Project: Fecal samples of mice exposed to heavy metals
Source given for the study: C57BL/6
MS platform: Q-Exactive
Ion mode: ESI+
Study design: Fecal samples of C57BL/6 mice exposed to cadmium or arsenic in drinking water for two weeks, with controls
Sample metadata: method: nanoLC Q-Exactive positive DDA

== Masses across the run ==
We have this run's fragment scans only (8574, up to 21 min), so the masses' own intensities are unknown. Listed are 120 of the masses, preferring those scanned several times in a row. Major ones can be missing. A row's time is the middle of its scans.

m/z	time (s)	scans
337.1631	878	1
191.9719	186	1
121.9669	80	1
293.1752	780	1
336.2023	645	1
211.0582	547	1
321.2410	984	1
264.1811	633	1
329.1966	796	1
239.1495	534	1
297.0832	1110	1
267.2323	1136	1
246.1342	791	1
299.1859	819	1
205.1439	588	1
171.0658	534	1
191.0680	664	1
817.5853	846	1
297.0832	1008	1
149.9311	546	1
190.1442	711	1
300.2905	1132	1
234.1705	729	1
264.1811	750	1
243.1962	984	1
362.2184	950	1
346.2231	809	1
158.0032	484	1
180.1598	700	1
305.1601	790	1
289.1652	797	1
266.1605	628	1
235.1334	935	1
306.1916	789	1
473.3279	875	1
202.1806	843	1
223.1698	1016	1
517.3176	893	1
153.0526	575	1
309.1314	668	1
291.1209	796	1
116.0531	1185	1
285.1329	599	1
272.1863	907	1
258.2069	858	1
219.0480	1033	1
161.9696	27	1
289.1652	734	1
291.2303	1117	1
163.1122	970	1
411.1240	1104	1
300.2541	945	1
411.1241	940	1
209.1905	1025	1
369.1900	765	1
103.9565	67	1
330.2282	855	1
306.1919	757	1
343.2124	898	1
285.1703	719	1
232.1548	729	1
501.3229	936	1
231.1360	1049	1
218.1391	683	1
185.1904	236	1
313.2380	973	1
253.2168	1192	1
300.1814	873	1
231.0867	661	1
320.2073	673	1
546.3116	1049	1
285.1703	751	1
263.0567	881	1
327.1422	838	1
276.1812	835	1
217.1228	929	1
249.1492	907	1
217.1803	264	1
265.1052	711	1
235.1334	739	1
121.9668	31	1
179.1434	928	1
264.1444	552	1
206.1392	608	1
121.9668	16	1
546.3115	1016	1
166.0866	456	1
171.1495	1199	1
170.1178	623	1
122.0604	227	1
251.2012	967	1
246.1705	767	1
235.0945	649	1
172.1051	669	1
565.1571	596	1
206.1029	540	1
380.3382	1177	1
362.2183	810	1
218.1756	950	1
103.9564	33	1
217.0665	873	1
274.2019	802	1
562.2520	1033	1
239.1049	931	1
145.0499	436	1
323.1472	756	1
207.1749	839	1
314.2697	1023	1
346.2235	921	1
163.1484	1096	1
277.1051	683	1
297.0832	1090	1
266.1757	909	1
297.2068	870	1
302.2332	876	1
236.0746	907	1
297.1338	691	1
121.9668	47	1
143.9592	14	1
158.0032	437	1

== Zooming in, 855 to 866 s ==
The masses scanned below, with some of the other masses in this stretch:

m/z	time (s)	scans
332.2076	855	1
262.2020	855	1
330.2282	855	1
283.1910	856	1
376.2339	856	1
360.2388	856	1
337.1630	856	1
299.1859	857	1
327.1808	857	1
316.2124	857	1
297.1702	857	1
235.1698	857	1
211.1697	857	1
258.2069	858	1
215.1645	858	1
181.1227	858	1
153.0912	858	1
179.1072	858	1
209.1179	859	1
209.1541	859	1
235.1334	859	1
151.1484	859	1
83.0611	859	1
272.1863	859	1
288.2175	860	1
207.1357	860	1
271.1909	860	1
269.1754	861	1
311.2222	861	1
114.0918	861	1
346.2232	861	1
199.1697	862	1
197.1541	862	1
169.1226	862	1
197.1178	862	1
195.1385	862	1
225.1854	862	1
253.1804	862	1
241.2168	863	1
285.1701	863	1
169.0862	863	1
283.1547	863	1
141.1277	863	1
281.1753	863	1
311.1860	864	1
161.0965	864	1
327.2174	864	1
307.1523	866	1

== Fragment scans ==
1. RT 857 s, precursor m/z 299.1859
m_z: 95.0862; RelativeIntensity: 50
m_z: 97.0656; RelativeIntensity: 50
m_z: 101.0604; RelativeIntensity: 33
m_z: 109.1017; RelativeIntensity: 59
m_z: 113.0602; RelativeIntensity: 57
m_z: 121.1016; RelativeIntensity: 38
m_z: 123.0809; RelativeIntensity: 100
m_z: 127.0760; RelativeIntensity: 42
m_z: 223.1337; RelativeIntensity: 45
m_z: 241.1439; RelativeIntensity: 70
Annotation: C16H27O5+; most likely C16H26O5 as [M+H]+. No structure assigned.
Candidates for C16H26O5 [M+H]+, with the chance of each: CC1CCC2(C)C(C)C(O)OC3OC4(C)CCC1C32OO4: 0.09; CC1CCC2C(C)C(O)OC3OC4(C)CCC1C32COO4: 0.03; CC1CCC2C(C)C(CO)OC3OC4(C)CCC1C32OO4: 0.03; other: 0.85

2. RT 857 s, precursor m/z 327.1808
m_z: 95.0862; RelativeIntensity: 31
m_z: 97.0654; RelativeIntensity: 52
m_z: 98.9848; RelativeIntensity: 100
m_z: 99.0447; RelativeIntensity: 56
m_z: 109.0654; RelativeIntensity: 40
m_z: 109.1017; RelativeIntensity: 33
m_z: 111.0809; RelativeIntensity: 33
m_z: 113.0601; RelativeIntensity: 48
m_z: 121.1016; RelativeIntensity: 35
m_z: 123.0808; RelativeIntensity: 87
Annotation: Tentative composition C17H27O6+. This ion alone may not settle the call.

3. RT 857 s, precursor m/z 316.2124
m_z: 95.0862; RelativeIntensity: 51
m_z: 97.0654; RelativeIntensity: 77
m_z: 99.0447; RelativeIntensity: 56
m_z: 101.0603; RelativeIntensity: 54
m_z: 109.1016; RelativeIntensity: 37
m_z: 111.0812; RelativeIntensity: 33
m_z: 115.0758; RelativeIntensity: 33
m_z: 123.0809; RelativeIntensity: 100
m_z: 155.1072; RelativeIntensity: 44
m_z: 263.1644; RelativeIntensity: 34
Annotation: Elutes with scan 1, and together they fit one molecule, C16H26O5, as [M+H]+ there and [M+NH4]+ here. The ion is then C16H30NO5+.

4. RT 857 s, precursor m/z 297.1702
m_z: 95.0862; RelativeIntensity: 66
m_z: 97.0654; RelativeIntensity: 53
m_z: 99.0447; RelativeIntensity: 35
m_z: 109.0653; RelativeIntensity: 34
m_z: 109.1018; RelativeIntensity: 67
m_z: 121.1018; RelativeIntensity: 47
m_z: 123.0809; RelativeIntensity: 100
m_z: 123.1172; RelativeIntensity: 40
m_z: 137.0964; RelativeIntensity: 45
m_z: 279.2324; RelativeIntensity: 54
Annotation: Assigned product ions: 123.0809 C8H11O+, 109.1018 C8H13+, 95.0862 C7H11+. Composition C16H25O5+; not identified further.

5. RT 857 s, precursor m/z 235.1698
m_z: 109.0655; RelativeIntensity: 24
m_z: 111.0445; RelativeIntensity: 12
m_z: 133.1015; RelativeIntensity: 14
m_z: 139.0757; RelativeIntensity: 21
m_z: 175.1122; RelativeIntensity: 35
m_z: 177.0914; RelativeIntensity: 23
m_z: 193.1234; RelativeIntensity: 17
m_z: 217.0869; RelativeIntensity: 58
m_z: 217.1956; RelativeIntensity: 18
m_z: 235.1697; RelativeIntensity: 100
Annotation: Fragments: 193.1234 C12H17O2+, 177.0914 C11H13O2+, 175.1122 C12H15O+, 139.0757 C8H11O2+, 133.1015 C10H13+, 109.0655 C7H9O+. C15H23O2+; most likely C15H22O2 as [M+H]+. No structure assigned.

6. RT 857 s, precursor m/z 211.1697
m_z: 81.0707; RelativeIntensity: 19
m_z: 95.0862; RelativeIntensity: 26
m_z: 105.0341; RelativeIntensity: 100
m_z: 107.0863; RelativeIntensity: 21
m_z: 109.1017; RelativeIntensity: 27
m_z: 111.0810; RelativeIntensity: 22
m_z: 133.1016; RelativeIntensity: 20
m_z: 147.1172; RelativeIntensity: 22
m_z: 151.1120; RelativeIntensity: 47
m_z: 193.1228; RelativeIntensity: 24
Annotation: C13H23O2+; most likely C13H22O2 as [M+H]+. No structure assigned.

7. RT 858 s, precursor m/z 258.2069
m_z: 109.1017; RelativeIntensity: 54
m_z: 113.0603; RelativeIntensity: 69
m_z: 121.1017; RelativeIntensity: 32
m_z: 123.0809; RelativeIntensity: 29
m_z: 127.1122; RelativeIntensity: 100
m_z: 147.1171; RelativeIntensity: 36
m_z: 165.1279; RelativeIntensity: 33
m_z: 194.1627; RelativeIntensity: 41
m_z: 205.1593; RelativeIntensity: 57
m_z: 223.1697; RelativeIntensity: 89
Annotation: C14H28NO3+; most likely C14H24O3 as [M+NH4]+. No structure assigned.

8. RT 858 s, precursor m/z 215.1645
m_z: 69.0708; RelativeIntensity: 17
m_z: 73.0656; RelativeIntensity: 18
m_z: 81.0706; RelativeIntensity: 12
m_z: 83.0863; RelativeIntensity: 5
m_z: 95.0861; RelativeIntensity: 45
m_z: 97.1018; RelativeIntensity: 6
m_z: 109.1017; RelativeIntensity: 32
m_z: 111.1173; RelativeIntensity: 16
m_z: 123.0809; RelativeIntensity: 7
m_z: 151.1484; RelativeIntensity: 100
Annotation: Fragment formulas: 151.1484 C11H19+, 111.1173 C8H15+, 109.1017 C8H13+, 95.0861 C7H11+, 73.0656 C4H9O+, 69.0708 C5H9+. C12H23O3+; most likely C12H22O3 as [M+H]+. No structure assigned.

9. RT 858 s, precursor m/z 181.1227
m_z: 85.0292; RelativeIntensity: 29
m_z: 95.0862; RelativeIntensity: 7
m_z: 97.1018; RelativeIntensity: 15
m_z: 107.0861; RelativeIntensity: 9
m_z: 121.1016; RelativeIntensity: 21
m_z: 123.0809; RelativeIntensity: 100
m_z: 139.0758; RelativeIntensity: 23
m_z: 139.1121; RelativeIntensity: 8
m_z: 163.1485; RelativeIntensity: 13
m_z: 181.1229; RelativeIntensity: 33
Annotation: Assigned product ions: 139.0758 C8H11O2+, 123.0809 C8H11O+, 121.1016 C9H13+, 107.0861 C8H11+, 97.1018 C7H13+, 85.0292 C4H5O2+. Composition C11H17O2+; not identified further.

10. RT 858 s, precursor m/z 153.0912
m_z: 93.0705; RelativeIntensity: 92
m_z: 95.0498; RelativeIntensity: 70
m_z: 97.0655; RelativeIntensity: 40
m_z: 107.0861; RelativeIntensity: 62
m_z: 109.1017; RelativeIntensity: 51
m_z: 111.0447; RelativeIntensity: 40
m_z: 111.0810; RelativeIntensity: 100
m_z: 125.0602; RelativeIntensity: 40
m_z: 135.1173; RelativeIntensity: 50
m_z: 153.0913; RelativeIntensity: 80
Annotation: Fragments: 111.0810 C7H11O+, 93.0705 C7H9+. Composition C9H13O2+; not identified further.

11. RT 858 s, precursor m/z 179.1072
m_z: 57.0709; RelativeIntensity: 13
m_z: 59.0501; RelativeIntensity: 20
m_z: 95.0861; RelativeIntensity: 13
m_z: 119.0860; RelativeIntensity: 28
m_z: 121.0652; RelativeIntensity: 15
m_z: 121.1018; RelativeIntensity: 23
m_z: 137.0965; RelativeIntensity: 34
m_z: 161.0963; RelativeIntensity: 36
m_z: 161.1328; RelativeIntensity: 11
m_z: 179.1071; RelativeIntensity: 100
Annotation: Fragment formulas: 161.0963 C11H13O+, 137.0965 C9H13O+, 121.1018 C9H13+, 121.0652 C8H9O+, 119.0860 C9H11+, 59.0501 C3H7O+. Composition C11H15O2+; not identified further.

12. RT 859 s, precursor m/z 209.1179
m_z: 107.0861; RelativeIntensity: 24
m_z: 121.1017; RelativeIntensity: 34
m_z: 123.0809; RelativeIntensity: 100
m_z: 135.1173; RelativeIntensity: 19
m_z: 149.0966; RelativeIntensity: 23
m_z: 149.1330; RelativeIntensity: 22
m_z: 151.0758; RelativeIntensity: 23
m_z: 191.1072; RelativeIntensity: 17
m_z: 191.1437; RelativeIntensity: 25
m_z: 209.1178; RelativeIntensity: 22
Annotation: Composition C12H17O3+; not identified further.

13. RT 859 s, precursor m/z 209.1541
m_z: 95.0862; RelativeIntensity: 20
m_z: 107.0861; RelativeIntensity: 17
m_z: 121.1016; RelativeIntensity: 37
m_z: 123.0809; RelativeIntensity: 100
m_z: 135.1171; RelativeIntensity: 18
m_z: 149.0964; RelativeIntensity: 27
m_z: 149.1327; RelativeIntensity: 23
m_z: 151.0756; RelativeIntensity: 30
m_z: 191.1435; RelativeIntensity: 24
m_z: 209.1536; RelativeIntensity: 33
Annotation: Composition C13H21O2+; not identified further.

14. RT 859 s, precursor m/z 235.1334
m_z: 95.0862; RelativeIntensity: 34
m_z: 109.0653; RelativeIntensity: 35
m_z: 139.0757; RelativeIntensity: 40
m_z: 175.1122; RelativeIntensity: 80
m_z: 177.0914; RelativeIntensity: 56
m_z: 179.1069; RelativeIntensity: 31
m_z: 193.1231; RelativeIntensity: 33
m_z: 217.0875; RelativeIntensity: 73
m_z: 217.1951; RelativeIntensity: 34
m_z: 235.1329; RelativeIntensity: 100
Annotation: Composition C14H19O3+; not identified further.

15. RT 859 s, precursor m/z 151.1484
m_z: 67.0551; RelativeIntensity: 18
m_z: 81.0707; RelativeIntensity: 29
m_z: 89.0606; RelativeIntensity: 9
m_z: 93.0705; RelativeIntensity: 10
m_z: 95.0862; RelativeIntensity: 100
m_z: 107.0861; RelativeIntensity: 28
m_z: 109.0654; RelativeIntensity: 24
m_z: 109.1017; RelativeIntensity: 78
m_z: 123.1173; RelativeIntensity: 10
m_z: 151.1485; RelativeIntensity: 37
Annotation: Assigned ions: 109.1017 C8H13+, 95.0862 C7H11+. Composition C11H19+; not identified further.

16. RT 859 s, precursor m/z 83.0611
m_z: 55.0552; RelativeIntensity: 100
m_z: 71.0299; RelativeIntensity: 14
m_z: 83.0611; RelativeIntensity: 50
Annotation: C4H7N2+; most likely C4H6N2 as [M+H]+. No structure assigned.

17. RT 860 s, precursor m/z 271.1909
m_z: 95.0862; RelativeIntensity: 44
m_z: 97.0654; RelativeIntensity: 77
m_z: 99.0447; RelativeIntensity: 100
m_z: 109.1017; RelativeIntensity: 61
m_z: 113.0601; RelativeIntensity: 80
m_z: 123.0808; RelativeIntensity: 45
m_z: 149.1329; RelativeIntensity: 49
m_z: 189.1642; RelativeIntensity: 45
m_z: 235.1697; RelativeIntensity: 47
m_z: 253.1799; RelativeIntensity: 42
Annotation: C15H27O4+; most likely C15H26O4 as [M+H]+. No structure assigned.

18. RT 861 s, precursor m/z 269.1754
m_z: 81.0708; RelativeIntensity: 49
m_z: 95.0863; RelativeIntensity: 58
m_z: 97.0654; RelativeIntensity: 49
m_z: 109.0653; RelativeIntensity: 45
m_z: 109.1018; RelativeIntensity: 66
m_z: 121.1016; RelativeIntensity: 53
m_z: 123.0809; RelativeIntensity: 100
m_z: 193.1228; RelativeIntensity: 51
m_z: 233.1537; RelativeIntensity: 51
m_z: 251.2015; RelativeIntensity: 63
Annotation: Fragments: 123.0809 C8H11O+, 109.1018 C8H13+. Composition C15H25O4+; not identified further.

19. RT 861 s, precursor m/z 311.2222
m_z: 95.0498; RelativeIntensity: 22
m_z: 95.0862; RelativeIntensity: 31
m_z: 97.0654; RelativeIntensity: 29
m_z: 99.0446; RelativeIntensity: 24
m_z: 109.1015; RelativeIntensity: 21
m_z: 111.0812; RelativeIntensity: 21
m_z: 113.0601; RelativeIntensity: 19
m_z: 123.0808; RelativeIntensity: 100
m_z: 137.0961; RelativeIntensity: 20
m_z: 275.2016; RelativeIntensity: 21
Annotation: Assigned product ions: 123.0808 C8H11O+, 95.0862 C7H11+. Composition C18H31O4+; not identified further.

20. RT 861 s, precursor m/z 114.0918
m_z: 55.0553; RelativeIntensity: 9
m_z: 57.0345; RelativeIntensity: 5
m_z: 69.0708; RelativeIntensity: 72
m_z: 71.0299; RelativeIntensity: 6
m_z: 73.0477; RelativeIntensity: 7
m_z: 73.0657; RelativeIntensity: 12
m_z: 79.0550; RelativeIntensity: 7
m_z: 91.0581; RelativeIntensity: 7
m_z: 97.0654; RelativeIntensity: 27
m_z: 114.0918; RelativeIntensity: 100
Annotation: Composition C6H12NO+; not identified further.

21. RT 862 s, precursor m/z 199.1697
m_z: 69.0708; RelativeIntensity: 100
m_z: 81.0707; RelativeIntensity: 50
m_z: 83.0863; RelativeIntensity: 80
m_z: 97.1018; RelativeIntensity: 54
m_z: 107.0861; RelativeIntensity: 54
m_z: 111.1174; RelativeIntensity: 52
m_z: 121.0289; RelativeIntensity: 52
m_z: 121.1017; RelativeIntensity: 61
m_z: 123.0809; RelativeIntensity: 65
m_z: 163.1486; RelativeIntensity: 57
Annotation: Assigned ions: 163.1486 C12H19+, 121.1017 C9H13+, 107.0861 C8H11+, 97.1018 C7H13+, 83.0863 C6H11+, 69.0708 C5H9+. Composition C12H23O2+; not identified further.

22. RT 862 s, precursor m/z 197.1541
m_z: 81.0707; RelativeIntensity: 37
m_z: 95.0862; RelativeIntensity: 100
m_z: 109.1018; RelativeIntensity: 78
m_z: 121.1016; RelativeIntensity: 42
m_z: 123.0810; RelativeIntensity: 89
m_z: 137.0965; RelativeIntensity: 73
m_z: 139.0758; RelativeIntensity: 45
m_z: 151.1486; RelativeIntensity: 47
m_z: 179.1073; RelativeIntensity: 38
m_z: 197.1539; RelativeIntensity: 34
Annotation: Composition C12H21O2+; not identified further.

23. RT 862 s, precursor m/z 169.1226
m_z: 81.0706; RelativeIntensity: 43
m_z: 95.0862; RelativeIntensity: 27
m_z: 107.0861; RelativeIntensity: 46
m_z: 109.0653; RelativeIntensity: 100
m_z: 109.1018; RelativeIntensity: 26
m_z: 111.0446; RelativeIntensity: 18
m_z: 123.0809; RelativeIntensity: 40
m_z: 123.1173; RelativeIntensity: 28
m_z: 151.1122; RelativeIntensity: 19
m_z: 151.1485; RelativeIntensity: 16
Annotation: Assigned product ions: 123.0809 C8H11O+, 109.0653 C7H9O+, 107.0861 C8H11+, 81.0706 C6H9+. Composition C10H17O2+; not identified further.

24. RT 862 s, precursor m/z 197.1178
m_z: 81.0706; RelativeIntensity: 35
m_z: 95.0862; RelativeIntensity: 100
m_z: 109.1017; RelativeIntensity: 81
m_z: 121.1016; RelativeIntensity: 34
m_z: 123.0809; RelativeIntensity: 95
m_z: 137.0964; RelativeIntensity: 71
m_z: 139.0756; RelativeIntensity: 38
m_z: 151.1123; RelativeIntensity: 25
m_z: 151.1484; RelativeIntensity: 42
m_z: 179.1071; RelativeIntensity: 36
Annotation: Composition C11H17O3+; not identified further.

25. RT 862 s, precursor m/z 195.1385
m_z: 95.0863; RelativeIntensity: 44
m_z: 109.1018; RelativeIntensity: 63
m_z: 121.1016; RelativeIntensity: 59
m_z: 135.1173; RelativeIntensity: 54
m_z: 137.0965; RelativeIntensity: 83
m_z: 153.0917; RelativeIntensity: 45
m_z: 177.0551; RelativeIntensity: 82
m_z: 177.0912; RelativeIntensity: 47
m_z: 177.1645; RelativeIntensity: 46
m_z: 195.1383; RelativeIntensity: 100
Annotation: Assigned product ions: 137.0965 C9H13O+, 121.1016 C9H13+, 109.1018 C8H13+. Composition C12H19O2+; not identified further.

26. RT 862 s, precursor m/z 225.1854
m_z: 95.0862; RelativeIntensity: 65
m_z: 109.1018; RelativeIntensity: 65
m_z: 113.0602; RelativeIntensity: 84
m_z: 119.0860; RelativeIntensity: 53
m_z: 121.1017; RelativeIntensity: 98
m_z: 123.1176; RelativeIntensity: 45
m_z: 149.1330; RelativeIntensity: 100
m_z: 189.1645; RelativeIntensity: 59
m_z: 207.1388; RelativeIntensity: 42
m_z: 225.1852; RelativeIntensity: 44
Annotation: Composition C14H25O2+; not identified further.

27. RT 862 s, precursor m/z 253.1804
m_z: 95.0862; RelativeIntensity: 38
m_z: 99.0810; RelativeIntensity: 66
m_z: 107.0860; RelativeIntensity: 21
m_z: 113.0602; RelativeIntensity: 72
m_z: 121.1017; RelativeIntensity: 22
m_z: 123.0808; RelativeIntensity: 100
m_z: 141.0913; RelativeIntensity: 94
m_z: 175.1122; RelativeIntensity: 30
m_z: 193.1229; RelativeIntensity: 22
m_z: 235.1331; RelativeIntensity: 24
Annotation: Fragment formulas: 141.0913 C8H13O2+, 123.0808 C8H11O+. Composition C15H25O3+; not identified further.

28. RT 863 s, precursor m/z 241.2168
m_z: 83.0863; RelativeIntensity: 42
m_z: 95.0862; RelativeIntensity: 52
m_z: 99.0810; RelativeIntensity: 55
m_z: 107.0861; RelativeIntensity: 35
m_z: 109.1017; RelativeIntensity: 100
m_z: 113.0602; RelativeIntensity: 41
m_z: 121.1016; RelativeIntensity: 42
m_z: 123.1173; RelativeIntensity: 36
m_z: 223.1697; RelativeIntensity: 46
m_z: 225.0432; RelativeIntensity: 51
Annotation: C15H29O2+; most likely C15H28O2 as [M+H]+. No structure assigned.

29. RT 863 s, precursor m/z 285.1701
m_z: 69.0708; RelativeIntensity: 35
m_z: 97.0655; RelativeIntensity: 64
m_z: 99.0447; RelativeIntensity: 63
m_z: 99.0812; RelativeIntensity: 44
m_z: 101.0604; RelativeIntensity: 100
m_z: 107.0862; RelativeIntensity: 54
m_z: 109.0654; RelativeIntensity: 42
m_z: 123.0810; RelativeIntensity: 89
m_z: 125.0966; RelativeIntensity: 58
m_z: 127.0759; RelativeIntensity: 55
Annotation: Peaks explained: 127.0759 C7H11O2+, 125.0966 C8H13O+, 123.0810 C8H11O+, 101.0604 C5H9O2+, 99.0447 C5H7O2+, 97.0655 C6H9O+. Composition C15H25O5+; not identified further.

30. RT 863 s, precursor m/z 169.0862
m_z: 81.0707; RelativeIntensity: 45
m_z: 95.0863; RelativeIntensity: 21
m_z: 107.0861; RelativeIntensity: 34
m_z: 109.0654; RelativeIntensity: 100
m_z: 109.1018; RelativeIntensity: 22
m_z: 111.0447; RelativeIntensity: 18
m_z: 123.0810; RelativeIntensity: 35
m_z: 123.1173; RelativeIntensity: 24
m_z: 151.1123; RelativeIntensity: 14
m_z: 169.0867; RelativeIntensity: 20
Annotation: Composition C9H13O3+; not identified further.

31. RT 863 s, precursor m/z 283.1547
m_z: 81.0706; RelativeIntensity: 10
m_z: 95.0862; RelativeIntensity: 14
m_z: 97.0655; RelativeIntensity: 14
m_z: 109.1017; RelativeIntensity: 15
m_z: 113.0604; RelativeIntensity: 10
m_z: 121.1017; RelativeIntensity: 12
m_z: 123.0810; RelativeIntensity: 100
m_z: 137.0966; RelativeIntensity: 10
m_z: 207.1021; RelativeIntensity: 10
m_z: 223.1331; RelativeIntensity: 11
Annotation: Fragments: 223.1331 C13H19O3+, 123.0810 C8H11O+, 121.1017 C9H13+, 109.1017 C8H13+, 97.0655 C6H9O+, 95.0862 C7H11+. Composition C15H23O5+; not identified further.

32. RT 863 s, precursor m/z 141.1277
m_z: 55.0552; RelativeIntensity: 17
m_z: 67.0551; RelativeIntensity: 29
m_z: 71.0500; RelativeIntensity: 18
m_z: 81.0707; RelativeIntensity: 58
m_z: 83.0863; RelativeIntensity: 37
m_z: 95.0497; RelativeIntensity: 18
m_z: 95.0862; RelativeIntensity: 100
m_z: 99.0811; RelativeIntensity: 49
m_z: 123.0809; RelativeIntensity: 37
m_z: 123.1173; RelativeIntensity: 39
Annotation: C9H17O+; most likely C9H16O as [M+H]+. No structure assigned.

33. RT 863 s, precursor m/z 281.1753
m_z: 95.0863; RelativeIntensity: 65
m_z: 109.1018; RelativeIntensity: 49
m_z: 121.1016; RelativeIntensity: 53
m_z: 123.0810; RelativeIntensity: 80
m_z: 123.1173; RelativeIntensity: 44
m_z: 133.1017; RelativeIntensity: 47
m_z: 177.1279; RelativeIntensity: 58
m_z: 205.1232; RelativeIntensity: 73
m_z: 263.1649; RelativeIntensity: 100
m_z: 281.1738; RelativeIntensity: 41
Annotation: Composition C16H25O4+; not identified further.

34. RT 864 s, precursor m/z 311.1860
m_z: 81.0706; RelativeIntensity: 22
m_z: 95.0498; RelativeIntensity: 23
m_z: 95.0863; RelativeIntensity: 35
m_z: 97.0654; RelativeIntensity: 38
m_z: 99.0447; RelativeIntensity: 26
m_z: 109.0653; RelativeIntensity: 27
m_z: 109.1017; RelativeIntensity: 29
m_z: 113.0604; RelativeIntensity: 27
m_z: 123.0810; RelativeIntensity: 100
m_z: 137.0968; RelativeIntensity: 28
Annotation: Composition C17H27O5+; not identified further.

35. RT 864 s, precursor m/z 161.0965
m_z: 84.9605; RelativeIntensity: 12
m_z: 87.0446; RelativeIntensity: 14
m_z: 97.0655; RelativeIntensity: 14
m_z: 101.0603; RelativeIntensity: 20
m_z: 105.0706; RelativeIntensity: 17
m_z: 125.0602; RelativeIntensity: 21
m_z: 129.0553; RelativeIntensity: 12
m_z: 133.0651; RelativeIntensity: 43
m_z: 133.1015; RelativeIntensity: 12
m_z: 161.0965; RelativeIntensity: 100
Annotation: Composition C11H13O+; not identified further.
Candidates for C11H14O2 [M+H-H2O]+, with the chance of each: 3-(4-ethylphenyl)propanoic Acid, CCc1ccc(CCC(=O)O)cc1: 0.11; Ethyl 3-phenylpropionate, CCOC(=O)CCc1ccccc1: 0.04; other: 0.85

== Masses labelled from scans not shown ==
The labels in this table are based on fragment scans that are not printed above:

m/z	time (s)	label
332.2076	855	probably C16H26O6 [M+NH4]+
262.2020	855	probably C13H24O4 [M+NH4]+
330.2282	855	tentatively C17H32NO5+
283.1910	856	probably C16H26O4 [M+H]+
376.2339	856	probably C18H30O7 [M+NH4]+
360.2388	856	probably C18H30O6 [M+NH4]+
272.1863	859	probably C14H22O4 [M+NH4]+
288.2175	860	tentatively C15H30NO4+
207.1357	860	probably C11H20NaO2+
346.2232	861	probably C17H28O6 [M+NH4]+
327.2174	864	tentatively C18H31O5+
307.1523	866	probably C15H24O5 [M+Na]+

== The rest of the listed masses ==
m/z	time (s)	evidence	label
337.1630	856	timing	probably [M+Na]+ of the molecule that gives 332.2076 (C16H26O6)
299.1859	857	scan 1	probably C16H26O5 [M+H]+
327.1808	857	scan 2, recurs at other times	tentatively C17H27O6+ (perhaps background, or a peak's tail)
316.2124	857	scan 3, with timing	probably [M+NH4]+ of the molecule that gives 299.1859 (C16H26O5)
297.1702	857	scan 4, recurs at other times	C16H25O5+ (perhaps background, or a peak's tail)
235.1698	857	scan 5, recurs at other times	probably C15H22O2 [M+H]+ (perhaps background, or a peak's tail)
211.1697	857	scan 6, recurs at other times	probably C13H22O2 [M+H]+ (perhaps background, or a peak's tail)
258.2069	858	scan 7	probably C14H24O3 [M+NH4]+
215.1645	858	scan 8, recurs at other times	probably C12H22O3 [M+H]+ (perhaps background, or a peak's tail)
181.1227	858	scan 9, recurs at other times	C11H17O2+ (perhaps background, or a peak's tail)
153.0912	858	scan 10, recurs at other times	C9H13O2+ (perhaps background, or a peak's tail)
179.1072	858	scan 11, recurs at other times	C11H15O2+ (perhaps background, or a peak's tail)
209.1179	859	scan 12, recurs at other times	C12H17O3+ (perhaps background, or a peak's tail)
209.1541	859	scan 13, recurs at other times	C13H21O2+ (perhaps background, or a peak's tail)
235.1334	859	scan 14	C14H19O3+
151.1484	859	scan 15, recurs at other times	C11H19+ (perhaps background, or a peak's tail)
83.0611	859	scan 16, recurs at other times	probably C4H6N2 [M+H]+ (perhaps background, or a peak's tail)
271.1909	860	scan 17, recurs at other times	probably C15H26O4 [M+H]+ (perhaps background, or a peak's tail)
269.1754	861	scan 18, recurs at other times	C15H25O4+ (perhaps background, or a peak's tail)
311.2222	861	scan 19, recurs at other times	C18H31O4+ (perhaps background, or a peak's tail)
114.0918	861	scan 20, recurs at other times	C6H12NO+ (perhaps background, or a peak's tail)
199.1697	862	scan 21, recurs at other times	C12H23O2+ (perhaps background, or a peak's tail)
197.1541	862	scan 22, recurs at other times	C12H21O2+ (perhaps background, or a peak's tail)
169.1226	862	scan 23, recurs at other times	C10H17O2+ (perhaps background, or a peak's tail)
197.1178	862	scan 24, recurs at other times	C11H17O3+ (perhaps background, or a peak's tail)
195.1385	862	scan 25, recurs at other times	C12H19O2+ (perhaps background, or a peak's tail)
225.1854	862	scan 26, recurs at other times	C14H25O2+ (perhaps background, or a peak's tail)
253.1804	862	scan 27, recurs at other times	C15H25O3+ (perhaps background, or a peak's tail)
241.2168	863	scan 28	probably C15H28O2 [M+H]+
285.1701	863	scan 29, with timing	probably [M+H]+ of the molecule that gives 307.1523 (C15H24O5)
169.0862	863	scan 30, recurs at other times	C9H13O3+ (perhaps background, or a peak's tail)
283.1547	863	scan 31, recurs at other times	C15H23O5+ (perhaps background, or a peak's tail)
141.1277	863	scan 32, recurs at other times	probably C9H16O [M+H]+ (perhaps background, or a peak's tail)
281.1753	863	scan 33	C16H25O4+
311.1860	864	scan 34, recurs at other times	C17H27O5+ (perhaps background, or a peak's tail)
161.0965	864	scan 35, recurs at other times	C11H13O+ (perhaps background, or a peak's tail)

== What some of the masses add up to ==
- At 855 s, 2 masses probably come from one molecule, C16H26O6: 332.2076 [M+NH4]+ and 337.1630 [M+Na]+.
- At 857 s, 2 masses probably come from one molecule, C16H26O5: 299.1859 [M+H]+ and 316.2124 [M+NH4]+.
- At 866 s, 2 masses probably come from one molecule, C15H24O5: 307.1523 [M+Na]+ and 285.1701 [M+H]+.